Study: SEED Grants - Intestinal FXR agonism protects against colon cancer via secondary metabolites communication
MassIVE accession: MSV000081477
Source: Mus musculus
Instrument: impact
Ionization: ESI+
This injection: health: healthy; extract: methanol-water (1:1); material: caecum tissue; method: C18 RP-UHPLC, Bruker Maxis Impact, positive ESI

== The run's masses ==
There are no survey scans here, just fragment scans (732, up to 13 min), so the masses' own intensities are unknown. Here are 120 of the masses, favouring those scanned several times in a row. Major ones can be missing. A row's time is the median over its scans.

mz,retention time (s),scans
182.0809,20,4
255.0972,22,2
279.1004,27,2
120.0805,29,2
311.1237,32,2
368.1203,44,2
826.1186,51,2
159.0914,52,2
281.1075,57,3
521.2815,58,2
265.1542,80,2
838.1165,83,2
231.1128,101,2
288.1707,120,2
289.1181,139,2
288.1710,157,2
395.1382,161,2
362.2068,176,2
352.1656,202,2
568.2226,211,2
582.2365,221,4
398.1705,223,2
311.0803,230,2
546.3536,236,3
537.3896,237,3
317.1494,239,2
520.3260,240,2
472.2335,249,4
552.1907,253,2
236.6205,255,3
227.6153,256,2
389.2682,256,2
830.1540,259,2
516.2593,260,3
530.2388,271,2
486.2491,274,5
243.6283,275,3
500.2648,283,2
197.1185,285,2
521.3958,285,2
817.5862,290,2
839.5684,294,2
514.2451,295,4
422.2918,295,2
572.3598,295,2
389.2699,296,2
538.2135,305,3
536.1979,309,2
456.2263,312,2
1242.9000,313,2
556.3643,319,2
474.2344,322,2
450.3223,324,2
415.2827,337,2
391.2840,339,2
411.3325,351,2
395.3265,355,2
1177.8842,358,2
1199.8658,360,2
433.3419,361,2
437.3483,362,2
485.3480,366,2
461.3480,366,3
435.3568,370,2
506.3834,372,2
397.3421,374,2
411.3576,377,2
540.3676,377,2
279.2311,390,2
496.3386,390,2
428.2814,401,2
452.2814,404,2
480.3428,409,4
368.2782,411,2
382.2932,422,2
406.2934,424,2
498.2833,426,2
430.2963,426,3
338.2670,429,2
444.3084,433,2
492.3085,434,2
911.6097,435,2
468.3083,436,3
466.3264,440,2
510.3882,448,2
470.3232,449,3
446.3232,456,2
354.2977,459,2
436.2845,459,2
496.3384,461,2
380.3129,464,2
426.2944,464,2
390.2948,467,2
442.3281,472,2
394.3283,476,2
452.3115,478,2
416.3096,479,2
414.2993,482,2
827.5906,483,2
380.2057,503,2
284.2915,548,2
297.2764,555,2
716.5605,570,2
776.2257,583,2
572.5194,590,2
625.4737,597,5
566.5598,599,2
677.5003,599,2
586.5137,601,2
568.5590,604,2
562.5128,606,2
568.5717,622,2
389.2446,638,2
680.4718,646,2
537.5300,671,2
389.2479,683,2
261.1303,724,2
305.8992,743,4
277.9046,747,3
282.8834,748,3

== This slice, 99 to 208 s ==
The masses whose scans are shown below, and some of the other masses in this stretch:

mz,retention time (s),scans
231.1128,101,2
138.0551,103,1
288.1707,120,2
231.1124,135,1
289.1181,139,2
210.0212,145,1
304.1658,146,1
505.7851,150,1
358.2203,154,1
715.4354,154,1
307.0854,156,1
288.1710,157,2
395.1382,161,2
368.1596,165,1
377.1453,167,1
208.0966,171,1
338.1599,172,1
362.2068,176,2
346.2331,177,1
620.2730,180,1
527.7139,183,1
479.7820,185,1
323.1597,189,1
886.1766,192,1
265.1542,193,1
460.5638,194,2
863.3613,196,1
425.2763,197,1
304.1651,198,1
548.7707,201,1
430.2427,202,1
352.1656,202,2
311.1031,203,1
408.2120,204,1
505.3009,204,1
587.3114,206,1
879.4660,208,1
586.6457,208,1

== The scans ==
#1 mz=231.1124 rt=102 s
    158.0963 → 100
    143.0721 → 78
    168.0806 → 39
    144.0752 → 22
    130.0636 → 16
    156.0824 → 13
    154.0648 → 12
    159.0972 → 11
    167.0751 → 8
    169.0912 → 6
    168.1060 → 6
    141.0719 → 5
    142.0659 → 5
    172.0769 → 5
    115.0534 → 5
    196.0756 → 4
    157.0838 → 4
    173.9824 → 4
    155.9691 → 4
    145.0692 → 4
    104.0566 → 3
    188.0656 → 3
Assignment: Tentative: Tetrahydroharman-3-carboxylic acid (C13H14N2O2, [M+H]+), CC1NC(C(=O)O)Cc2c1[nH]c1ccccc21, or a close isomer.
Peak assignments:
  168.0806 = C12H10N+ (CH5NO2 lost)
  158.0963 = C11H12N+ (C2H3NO2 lost)
  154.0648 = C11H8N+ (C2H7NO2 lost)
  142.0659 = C10H8N+ (C3H7NO2 lost)
  130.0636 = C9H8N+
  115.0534 = C9H7+

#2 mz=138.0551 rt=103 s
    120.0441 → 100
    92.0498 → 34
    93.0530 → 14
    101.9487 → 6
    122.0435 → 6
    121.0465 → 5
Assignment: Composition C7H8NO2+; not identified further.
Peak assignments:
  120.0441 = C7H6NO+ (H2O lost)
  92.0498 = C6H6N+ (CH2O2 lost)

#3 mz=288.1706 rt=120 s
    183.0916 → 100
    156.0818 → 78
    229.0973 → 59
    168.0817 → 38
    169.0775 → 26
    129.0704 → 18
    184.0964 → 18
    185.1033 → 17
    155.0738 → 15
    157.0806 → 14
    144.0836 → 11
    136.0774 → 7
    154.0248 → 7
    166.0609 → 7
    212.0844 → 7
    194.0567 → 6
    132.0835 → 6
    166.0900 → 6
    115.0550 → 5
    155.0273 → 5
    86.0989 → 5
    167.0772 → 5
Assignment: Ion formula probably C16H22N3O2+.
Peak assignments:
  229.0973 = C13H13N2O2+ (C3H9N lost)
  183.0916 = C12H11N2+
  169.0775 = C11H9N2+
  168.0817 = C12H10N+
  166.0609 = C7H8N3O2+
  156.0818 = C11H10N+
  129.0704 = C10H9+
  115.0550 = C9H7+

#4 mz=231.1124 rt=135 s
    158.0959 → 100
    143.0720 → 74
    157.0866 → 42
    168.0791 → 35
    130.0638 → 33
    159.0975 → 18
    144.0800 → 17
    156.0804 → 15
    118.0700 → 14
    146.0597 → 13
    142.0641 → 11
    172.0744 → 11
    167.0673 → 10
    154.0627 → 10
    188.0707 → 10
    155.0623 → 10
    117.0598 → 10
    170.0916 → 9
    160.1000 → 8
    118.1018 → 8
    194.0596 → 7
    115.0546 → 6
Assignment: C13H14N2O2, [M+H]+: Tetrahydroharman-3-carboxylic acid or an isomer (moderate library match). CC1NC(C(=O)O)Cc2c1[nH]c1ccccc21.
Peak assignments:
  188.0707 = C11H10NO2+ (C2H5N lost)
  168.0791 = C12H10N+ (CH5NO2 lost)
  158.0959 = C11H12N+ (C2H3NO2 lost)
  156.0804 = C11H10N+ (C2H5NO2 lost)
  146.0597 = C9H8NO+ (C4H7NO lost)
  144.0800 = C10H10N+ (C3H5NO2 lost)
  142.0641 = C10H8N+ (C3H7NO2 lost)
  130.0638 = C9H8N+

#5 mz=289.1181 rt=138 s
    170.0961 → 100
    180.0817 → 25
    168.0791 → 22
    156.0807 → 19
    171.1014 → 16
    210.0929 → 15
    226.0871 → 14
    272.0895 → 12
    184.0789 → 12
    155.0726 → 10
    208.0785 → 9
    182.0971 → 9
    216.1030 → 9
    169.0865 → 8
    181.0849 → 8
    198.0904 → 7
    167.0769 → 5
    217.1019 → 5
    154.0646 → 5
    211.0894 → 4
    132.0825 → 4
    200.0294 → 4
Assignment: Ion C15H17N2O4+, likely [M+H]+ of C15H16N2O4; structure open.
Chance of each structure for C15H16N2O4 [M+H]+:
  O=C(O)CCC1NC(C(=O)O)Cc2c1[nH]c1ccccc21 (0.49)
  O=C(O)CCC1(C(=O)O)NCCc2c1[nH]c1ccccc21 (0.09)
  something else (0.42)
Peak assignments:
  272.0895 = C15H14NO4+ (NH3 lost)
  226.0871 = C14H12NO2+ (CH5NO2 lost)
  216.1030 = C13H14NO2+ (C2H3NO2 lost)
  210.0929 = C14H12NO+ (CH5NO3 lost)
  198.0904 = C13H12NO+ (C2H5NO3 lost)
  182.0971 = C13H12N+
  180.0817 = C13H10N+
  170.0961 = C12H12N+
  169.0865 = C9H13O3+
  168.0791 = C12H10N+
  156.0807 = C11H10N+
  154.0646 = C11H8N+

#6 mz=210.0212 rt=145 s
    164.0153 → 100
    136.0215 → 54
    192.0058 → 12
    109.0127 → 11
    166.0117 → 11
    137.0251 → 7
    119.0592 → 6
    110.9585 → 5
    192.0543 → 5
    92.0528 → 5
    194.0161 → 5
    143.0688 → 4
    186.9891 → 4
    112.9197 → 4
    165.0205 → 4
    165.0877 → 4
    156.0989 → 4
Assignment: Tentative formulas, best first: C9H8NO3S+, score 0.36; C6H6F2NO5+, score 0.16. Precursor loses CH2O2 to 164.0153, C2H2O3 to 136.0215.

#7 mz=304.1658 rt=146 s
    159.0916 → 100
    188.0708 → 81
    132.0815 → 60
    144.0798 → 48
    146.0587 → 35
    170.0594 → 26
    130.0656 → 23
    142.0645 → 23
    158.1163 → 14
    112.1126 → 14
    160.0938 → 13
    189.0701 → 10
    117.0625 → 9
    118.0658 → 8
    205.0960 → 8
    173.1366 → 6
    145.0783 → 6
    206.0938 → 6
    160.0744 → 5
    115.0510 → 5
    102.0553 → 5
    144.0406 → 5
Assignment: Ion C16H22N3O3+, likely [M+H]+ of C16H21N3O3; structure open. Likely class: Carboxylic acids and derivatives.
Chance of each structure for C16H21N3O3 [M+H]+:
  tryptophylvaline, CC(C)C(NC(=O)C(N)Cc1c[nH]c2ccccc12)C(=O)O (0.61)
  something else (0.39)
Peak assignments:
  205.0960 = C11H13N2O2+ (C5H9NO lost)
  189.0701 = C15H9+
  188.0708 = C11H10NO2+
  170.0594 = C11H8NO+
  160.0744 = C10H10NO+
  159.0916 = C10H11N2+
  158.1163 = C8H16NO2+
  146.0587 = C9H8NO+
  144.0798 = C10H10N+
  144.0406 = C4H6N3O3+
  142.0645 = C10H8N+
  132.0815 = C9H10N+
  130.0656 = C9H8N+
  118.0658 = C8H8N+
  115.0510 = C4H7N2O2+
  112.1126 = C7H14N+
  102.0553 = C4H8NO2+

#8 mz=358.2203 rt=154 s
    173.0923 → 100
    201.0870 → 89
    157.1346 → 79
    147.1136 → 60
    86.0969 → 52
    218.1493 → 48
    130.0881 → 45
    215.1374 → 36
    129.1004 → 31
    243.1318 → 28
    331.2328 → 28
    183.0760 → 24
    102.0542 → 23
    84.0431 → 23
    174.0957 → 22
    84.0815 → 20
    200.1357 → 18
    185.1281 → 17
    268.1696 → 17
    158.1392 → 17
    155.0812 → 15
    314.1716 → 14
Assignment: By mass alone: 102.0542 C4H8NO2+, 86.0969 C5H12N+, 84.0815 C5H10N+.

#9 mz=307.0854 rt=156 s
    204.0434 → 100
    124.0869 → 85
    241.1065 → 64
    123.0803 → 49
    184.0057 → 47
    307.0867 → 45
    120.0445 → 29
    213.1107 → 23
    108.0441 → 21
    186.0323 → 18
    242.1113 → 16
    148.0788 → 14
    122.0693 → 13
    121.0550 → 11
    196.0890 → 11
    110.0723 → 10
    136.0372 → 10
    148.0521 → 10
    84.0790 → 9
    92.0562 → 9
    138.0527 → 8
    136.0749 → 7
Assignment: Tentatively Cc1cc(C)nc(NS(=O)(=O)c2ccc(NC=O)cc2)n1 (C13H14N4O3S, [M+H]+).
Chance of each structure for C13H14N4O3S [M+H]+:
  Cc1cc(C)nc(NS(=O)(=O)c2ccc(NC=O)cc2)n1 (0.70)
  something else (0.30)
Peak assignments:
  307.0867 = precursor
  241.1065 = C13H13N4O+ (H2O2S lost)
  204.0434 = C6H10N3O3S+
  186.0323 = C6H8N3O2S+
  184.0057 = C7H6NO3S+
  148.0521 = C4H10N3OS+
  136.0749 = C8H10NO+
  124.0869 = C6H10N3+
  123.0803 = C8H11O+
  122.0693 = C6H8N3+
  120.0445 = C7H6NO+
  108.0441 = C6H6NO+
  84.0790 = C5H10N+

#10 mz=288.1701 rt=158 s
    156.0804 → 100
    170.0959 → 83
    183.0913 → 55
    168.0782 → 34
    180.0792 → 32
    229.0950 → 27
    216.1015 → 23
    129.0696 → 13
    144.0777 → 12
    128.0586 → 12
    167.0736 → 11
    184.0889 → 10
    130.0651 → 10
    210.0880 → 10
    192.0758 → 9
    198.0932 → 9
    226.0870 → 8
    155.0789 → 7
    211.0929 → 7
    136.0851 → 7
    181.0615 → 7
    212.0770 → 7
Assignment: Ion C16H22N3O2+, likely [M+H]+ of C16H21N3O2; structure open.
Chance of each structure for C16H21N3O2 [M+H]+:
  Zolmitriptan, CN(C)CCc1c[nH]c2ccc(CC3COC(=O)N3)cc12 (0.23)
  something else (0.77)
Peak assignments:
  229.0950 = C13H13N2O2+ (C3H9N lost)
  216.1015 = C13H14NO2+ (C3H8N2 lost)
  192.0758 = C9H10N3O2+ (C7H12 lost)
  183.0913 = C12H11N2+
  180.0792 = C13H10N+
  170.0959 = C12H12N+
  168.0782 = C7H10N3O2+
  156.0804 = C11H10N+
  144.0777 = C5H10N3O2+
  136.0851 = C7H10N3+
  130.0651 = C9H8N+
  129.0696 = C10H9+

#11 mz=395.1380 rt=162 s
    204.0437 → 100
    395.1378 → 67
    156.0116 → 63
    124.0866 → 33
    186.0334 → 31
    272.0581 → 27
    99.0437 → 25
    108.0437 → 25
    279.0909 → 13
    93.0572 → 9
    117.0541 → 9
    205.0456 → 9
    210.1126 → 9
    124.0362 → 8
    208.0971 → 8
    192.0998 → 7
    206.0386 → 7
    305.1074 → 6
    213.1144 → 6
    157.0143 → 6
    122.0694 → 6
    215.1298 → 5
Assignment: Ion C17H23N4O5S+, likely [M+H]+ of C17H22N4O5S; structure open. Likely class: Benzene and substituted derivatives.
Chance of each structure for C17H22N4O5S [M+H]+:
  Cc1cc(C)nc(NS(=O)(=O)c2ccc(NC3CC(O)C(CO)O3)cc2)n1 (in silico) (0.17)
  something else (0.83)
Peak assignments:
  395.1378 = precursor
  305.1074 = C14H17N4O2S+ (C3H6O3 lost)
  279.0909 = C12H15N4O2S+
  272.0581 = C11H14NO5S+
  210.1126 = C11H16NO3+
  206.0386 = C9H8N3OS+
  156.0116 = C6H6NO2S+
  124.0866 = C6H10N3+
  122.0694 = C6H8N3+
  117.0541 = C5H9O3+
  108.0437 = C6H6NO+
  99.0437 = C5H7O2+

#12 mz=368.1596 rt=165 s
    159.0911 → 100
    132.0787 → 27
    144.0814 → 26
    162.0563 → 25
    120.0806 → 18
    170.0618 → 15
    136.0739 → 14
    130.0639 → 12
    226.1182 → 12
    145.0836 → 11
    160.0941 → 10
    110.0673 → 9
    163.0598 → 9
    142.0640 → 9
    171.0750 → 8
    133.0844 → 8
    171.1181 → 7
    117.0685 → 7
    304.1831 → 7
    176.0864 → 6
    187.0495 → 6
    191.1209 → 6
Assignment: [M+H]+ of C20H21N3O4; probably Tryptophyltyrosine, NC(Cc1c[nH]c2ccccc12)C(=O)NC(Cc1ccc(O)cc1)C(=O)O or a near isomer. Likely class: Carboxylic acids and derivatives.
Peak assignments:
  226.1182 = C10H16N3O3+
  187.0495 = C10H7N2O2+
  171.1181 = C13H15+
  171.0750 = C7H11N2O3+
  162.0563 = C9H8NO2+
  159.0911 = C10H11N2+
  144.0814 = C10H10N+
  142.0640 = C10H8N+
  136.0739 = C8H10NO+
  132.0787 = C9H10N+
  130.0639 = C9H8N+
  120.0806 = C8H10N+
  117.0685 = C9H9+

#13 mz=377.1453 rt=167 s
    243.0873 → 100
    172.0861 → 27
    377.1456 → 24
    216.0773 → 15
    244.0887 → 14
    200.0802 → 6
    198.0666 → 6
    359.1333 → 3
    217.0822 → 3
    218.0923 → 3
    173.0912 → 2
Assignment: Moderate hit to Riboflavin, c12cc(C)c(C)cc1nc1c(=O)[nH]c(=O)nc-1n2CC(O)C(O)C(O)CO; C17H20N4O6 as [M+H]+. The formula is firmer than the structure.
Peak assignments:
  377.1456 = precursor
  218.0923 = C11H12N3O2+
  216.0773 = C11H10N3O2+
  200.0802 = C11H10N3O+
  198.0666 = C11H8N3O+
  172.0861 = C10H10N3+

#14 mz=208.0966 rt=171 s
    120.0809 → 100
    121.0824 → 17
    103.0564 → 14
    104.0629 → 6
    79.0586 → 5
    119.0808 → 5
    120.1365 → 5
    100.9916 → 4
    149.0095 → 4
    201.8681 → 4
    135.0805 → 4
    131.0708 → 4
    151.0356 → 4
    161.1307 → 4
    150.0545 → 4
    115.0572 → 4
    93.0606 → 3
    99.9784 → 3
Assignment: [M+H]+ of C11H13NO3, probably N-acetylphenylalanine, CC(=O)NC(Cc1ccccc1)C(=O)O. Likely class: Carboxylic acids and derivatives. This scan alone may not settle the call.
Chance of each structure for C11H13NO3 [M+H]+:
  N-acetylphenylalanine, CC(=O)NC(Cc1ccccc1)C(=O)O (0.77)
  something else (0.23)
Peak assignments:
  135.0805 = C9H11O+ (C2H3NO2 lost)
  131.0708 = C6H11O3+ (C5H3N lost)
  120.0809 = C8H10N+ phenylalanine immonium

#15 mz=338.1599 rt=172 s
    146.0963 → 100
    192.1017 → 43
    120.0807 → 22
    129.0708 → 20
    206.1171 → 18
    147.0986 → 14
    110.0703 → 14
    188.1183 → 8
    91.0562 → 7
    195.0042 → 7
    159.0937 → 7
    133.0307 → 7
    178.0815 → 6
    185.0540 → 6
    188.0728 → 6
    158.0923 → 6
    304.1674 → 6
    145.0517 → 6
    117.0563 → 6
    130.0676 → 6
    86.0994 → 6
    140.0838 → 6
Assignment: Ion C17H24NO6+, likely [M+H]+ of C17H23NO6; structure open. This scan alone may not settle the call.
Peak assignments:
  206.1171 = C12H16NO2+
  192.1017 = C11H14NO2+
  146.0963 = C10H12N+
  129.0708 = C10H9+
  120.0807 = C8H10N+

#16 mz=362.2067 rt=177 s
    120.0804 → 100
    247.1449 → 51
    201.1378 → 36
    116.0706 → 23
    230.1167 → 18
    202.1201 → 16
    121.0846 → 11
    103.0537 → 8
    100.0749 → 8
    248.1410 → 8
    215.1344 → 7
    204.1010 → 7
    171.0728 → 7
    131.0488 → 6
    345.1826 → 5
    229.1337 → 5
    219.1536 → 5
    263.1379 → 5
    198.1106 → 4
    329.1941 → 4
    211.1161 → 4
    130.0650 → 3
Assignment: Tentatively Val-Phe-Pro, CC(C)C(N)C(=O)NC(Cc1ccccc1)C(=O)N1CCCC1C(=O)O or a related isomer (C19H27N3O4, [M+H]+). Likely class: Carboxylic acids and derivatives.
Chance of each structure for C19H27N3O4 [M+H]+:
  Val-Phe-Pro, CC(C)C(N)C(=O)NC(Cc1ccccc1)C(=O)N1CCCC1C(=O)O (0.07)
  Phe-Val-Pro, CC(C)C(NC(=O)C(N)Cc1ccccc1)C(=O)N1CCCC1C(=O)O (0.05)
  something else (0.88)
Peak assignments:
  345.1826 = C19H25N2O4+ (NH3 lost)
  263.1379 = C14H19N2O3+ (C5H9NO lost)
  247.1449 = C14H19N2O2+
  230.1167 = C14H16NO2+
  229.1337 = C14H17N2O+
  204.1010 = C12H14NO2+
  201.1378 = C13H17N2+
  198.1106 = C10H16NO3+
  131.0488 = C9H7O+
  120.0804 = C8H10N+
  116.0706 = C5H10NO2+
  103.0537 = C8H7+
  100.0749 = C5H10NO+

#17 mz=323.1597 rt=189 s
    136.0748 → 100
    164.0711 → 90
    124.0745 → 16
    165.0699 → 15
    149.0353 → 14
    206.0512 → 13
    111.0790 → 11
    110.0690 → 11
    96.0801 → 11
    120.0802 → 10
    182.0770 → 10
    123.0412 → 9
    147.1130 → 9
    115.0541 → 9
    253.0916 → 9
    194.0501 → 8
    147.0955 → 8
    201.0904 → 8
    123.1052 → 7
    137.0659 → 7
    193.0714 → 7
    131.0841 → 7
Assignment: Ion C16H23N2O5+, likely [M+H]+ of C16H22N2O5; structure open.
Peak assignments:
  201.0904 = C13H13O2+
  165.0699 = C13H9+
  164.0711 = C9H10NO2+
  149.0353 = C7H5N2O2+
  147.1130 = C6H15N2O2+
  136.0748 = C8H10NO+
  131.0841 = C10H11+
  124.0745 = C7H10NO+
  123.0412 = C2H7N2O4+
  120.0802 = C8H10N+
  115.0541 = C9H7+
  111.0790 = C7H11O+
  96.0801 = C6H10N+

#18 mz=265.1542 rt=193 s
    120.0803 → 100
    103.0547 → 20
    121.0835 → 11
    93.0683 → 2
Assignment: Tentatively Phenylalanylvaline, CC(C)C(NC(=O)C(N)Cc1ccccc1)C(=O)O or a related isomer (C14H20N2O3, [M+H]+).
Peak assignments:
  120.0803 = C8H10N+
  103.0547 = C8H7+

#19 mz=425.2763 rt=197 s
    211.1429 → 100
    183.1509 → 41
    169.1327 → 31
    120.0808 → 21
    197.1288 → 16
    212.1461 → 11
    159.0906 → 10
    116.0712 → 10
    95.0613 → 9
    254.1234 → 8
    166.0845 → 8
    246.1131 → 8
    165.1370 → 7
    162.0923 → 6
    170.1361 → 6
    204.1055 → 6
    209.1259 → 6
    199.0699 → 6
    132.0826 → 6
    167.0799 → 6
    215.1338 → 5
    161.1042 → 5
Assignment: Ion C21H37N4O5+, likely [M+H]+ of C21H36N4O5; structure open. This scan alone may not settle the call.
Chance of each structure for C21H36N4O5 [M+H]+:
  CC(C)CC(N)C(=O)N1CCCC1C(=O)NC(C(=O)N1CCCC1C(=O)O)C(C)C (in silico) (0.12)
  CCC(C)C(N)C(=O)N1CCCC1C(=O)NC(C(=O)N1CCCC1C(=O)O)C(C)C (in silico) (0.04)
  something else (0.84)
Peak assignments:
  211.1429 = C11H19N2O2+
  199.0699 = C8H11N2O4+
  197.1288 = C10H17N2O2+
  169.1327 = C9H17N2O+
  167.0799 = C8H11N2O2+
  165.1370 = C10H17N2+
  162.0923 = C10H12NO+
  159.0906 = C10H11N2+
  120.0808 = C8H10N+
  116.0712 = C5H10NO2+
  95.0613 = C5H7N2+

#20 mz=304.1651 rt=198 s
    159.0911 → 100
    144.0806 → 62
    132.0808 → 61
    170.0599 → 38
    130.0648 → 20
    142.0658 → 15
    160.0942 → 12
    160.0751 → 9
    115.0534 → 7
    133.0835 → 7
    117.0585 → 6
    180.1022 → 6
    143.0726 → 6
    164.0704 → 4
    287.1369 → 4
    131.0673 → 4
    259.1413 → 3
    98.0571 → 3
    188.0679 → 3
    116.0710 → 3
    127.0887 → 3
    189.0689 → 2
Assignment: Tentatively tryptophylvaline, CC(C)C(NC(=O)C(N)Cc1c[nH]c2ccccc12)C(=O)O or a related isomer (C16H21N3O3, [M+H]+).
Chance of each structure for C16H21N3O3 [M+H]+:
  tryptophylvaline, CC(C)C(NC(=O)C(N)Cc1c[nH]c2ccccc12)C(=O)O (0.41)
  something else (0.59)
Peak assignments:
  180.1022 = C10H14NO2+
  170.0599 = C11H8NO+
  164.0704 = C9H10NO2+
  160.0751 = C10H10NO+
  159.0911 = C10H11N2+
  144.0806 = C10H10N+
  142.0658 = C10H8N+
  132.0808 = C9H10N+
  130.0648 = C9H8N+
  115.0534 = C9H7+

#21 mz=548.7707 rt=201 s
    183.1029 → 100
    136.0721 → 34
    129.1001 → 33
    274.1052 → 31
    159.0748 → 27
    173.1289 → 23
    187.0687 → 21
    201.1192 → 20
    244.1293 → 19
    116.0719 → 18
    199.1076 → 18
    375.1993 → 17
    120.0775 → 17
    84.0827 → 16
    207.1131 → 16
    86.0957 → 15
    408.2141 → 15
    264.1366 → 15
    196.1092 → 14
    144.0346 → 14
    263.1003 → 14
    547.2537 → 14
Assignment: By mass alone: 116.0719 C5H10NO2+, 86.0957 C5H12N+.

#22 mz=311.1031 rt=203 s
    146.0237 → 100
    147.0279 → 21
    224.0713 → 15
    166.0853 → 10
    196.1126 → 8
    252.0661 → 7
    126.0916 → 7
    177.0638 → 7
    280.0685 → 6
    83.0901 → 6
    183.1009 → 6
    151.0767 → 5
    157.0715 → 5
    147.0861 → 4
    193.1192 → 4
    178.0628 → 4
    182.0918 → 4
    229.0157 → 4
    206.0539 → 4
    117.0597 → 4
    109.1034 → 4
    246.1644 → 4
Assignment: Ion C17H15N2O4+, likely [M+H]+ of C17H14N2O4; structure open.
Chance of each structure for C17H14N2O4 [M+H]+:
  Cyclopenol, CN1C(=O)c2ccccc2N=C(O)C12OC2c1cccc(O)c1 (0.46)
  something else (0.54)
Peak assignments:
  252.0661 = C15H10NO3+ (C2H5NO lost)
  224.0713 = C14H10NO2+ (C3H5NO2 lost)
  196.1126 = C14H14N+
  178.0628 = C13H8N+
  177.0638 = C9H9N2O2+
  151.0767 = C9H11O2+

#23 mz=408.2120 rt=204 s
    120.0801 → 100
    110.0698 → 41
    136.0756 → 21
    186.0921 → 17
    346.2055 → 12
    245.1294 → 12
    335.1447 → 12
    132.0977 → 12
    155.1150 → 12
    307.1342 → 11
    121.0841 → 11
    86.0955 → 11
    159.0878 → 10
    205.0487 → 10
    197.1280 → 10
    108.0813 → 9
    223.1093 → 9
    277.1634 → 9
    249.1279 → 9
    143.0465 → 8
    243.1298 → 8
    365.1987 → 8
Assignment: Ion C20H30N3O6+, likely [M+H]+ of C20H29N3O6; structure open. This scan alone may not settle the call.
Chance of each structure for C20H29N3O6 [M+H]+:
  Glu-Ile-Phe, CCC(C)C(NC(=O)C(N)CCC(=O)O)C(=O)NC(Cc1ccccc1)C(=O)O (0.28)
  Glu-Leu-Phe, CC(C)CC(NC(=O)C(N)CCC(=O)O)C(=O)NC(Cc1ccccc1)C(=O)O (0.09)
  Leu-Glu-Phe, CC(C)CC(N)C(=O)NC(CCC(=O)O)C(=O)NC(Cc1ccccc1)C(=O)O (0.07)
  Ile-Glu-Phe, CCC(C)C(N)C(=O)NC(CCC(=O)O)C(=O)NC(Cc1ccccc1)C(=O)O (0.03)
  something else (0.53)
Peak assignments:
  335.1447 = C18H23O6+ (C2H7N3 lost)
  277.1634 = C13H25O6+
  249.1279 = C18H17O+
  205.0487 = C11H9O4+
  197.1280 = C10H17N2O2+
  186.0921 = C12H12NO+
  143.0465 = C5H7N2O3+
  136.0756 = C8H10NO+
  120.0801 = C8H10N+
  110.0698 = C5H8N3+
  108.0813 = C7H10N+
  86.0955 = C5H12N+

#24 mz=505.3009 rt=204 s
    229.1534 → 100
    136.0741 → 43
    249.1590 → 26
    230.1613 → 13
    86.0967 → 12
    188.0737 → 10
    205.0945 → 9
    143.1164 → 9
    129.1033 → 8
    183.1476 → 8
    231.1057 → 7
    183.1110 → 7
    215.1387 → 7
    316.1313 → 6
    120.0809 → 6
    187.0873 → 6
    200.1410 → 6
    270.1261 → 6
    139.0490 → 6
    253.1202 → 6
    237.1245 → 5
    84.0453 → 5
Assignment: Tentatively CCC(C)C(NC(=O)C1CCCN1C(=O)C(NC(=O)C(N)Cc1ccc(O)cc1)C(C)CC)C(=O)O or a related isomer (C26H40N4O6, [M+H]+). This scan alone may not settle the call.
Chance of each structure for C26H40N4O6 [M+H]+:
  CCC(C)C(NC(=O)C1CCCN1C(=O)C(NC(=O)C(N)Cc1ccc(O)cc1)C(C)CC)C(=O)O (0.34)
  CCC(C)C(NC(=O)C1CCCN1C(=O)C(CC(C)C)NC(=O)C(N)Cc1ccc(O)cc1)C(=O)O (in silico) (0.03)
  something else (0.63)
Peak assignments:
  316.1313 = C16H18N3O4+
  249.1590 = C14H21N2O2+
  231.1057 = C8H15N4O4+
  229.1534 = C11H21N2O3+
  215.1387 = C10H19N2O3+
  187.0873 = C11H11N2O+
  183.1476 = C10H19N2O+
  183.1110 = C9H15N2O2+
  143.1164 = C7H15N2O+
  139.0490 = C6H7N2O2+
  129.1033 = C6H13N2O+
  120.0809 = C8H10N+
  86.0967 = C5H12N+
  84.0453 = C4H6NO+

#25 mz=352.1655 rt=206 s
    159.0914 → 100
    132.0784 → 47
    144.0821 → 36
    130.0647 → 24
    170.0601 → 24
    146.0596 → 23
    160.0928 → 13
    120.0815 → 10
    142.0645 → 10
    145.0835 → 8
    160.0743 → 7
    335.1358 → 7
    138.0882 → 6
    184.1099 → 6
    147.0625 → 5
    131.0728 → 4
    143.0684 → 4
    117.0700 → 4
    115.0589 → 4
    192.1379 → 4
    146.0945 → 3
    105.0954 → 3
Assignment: C20H21N3O3, [M+H]+: Trp-Phe or an isomer (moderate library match). NC(Cc1c[nH]c2ccccc12)C(=O)NC(Cc1ccccc1)C(=O)O.
Peak assignments:
  335.1358 = C20H19N2O3+ (NH3 lost)
  170.0601 = C11H8NO+
  159.0914 = C10H11N2+
  146.0596 = C9H8NO+
  144.0821 = C10H10N+
  142.0645 = C10H8N+
  130.0647 = C9H8N+
  120.0815 = C8H10N+

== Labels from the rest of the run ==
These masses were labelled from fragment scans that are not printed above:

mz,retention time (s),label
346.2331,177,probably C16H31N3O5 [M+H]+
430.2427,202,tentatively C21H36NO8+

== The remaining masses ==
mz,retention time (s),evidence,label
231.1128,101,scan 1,"tentatively Tetrahydroharman-3-carboxylic acid or an isomer, C13H14N2O2 [M+H]+"
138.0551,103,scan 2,C7H8NO2+
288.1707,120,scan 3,tentatively C16H22N3O2+
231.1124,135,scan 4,"tentatively Tetrahydroharman-3-carboxylic acid or an isomer, C13H14N2O2 [M+H]+"
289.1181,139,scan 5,probably C15H16N2O4 [M+H]+
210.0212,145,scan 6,not assigned
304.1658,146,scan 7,probably C16H21N3O3 [M+H]+
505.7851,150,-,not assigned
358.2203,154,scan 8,not assigned
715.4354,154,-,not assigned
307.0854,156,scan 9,"tentatively Cc1cc(C)nc(NS(=O)(=O)c2ccc(NC=O)cc2)n1, C13H14N4O3S [M+H]+"
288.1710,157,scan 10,probably C16H21N3O2 [M+H]+
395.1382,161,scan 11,probably C17H22N4O5S [M+H]+
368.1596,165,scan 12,"likely Tryptophyltyrosine or an isomer, C20H21N3O4 [M+H]+"
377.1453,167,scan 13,"tentatively Riboflavin or an isomer, C17H20N4O6 [M+H]+"
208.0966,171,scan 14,"likely N-acetylphenylalanine, C11H13NO3 [M+H]+"
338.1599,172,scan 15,probably C17H23NO6 [M+H]+
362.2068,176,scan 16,"tentatively Val-Phe-Pro or an isomer, C19H27N3O4 [M+H]+"
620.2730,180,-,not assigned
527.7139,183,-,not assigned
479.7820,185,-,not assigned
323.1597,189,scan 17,probably C16H22N2O5 [M+H]+
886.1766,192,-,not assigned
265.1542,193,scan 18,"tentatively Phenylalanylvaline or an isomer, C14H20N2O3 [M+H]+"
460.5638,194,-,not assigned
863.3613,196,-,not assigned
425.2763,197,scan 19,probably C21H36N4O5 [M+H]+
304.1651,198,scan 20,"tentatively tryptophylvaline or an isomer, C16H21N3O3 [M+H]+"
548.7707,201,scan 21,not assigned
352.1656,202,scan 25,"tentatively Trp-Phe or an isomer, C20H21N3O3 [M+H]+"
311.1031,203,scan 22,probably C17H14N2O4 [M+H]+
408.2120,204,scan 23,probably C20H29N3O6 [M+H]+
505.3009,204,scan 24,"tentatively CCC(C)C(NC(=O)C1CCCN1C(=O)C(NC(=O)C(N)Cc1ccc(O)cc1)C(C)CC)C(=O)O or an isomer, C26H40N4O6 [M+H]+"
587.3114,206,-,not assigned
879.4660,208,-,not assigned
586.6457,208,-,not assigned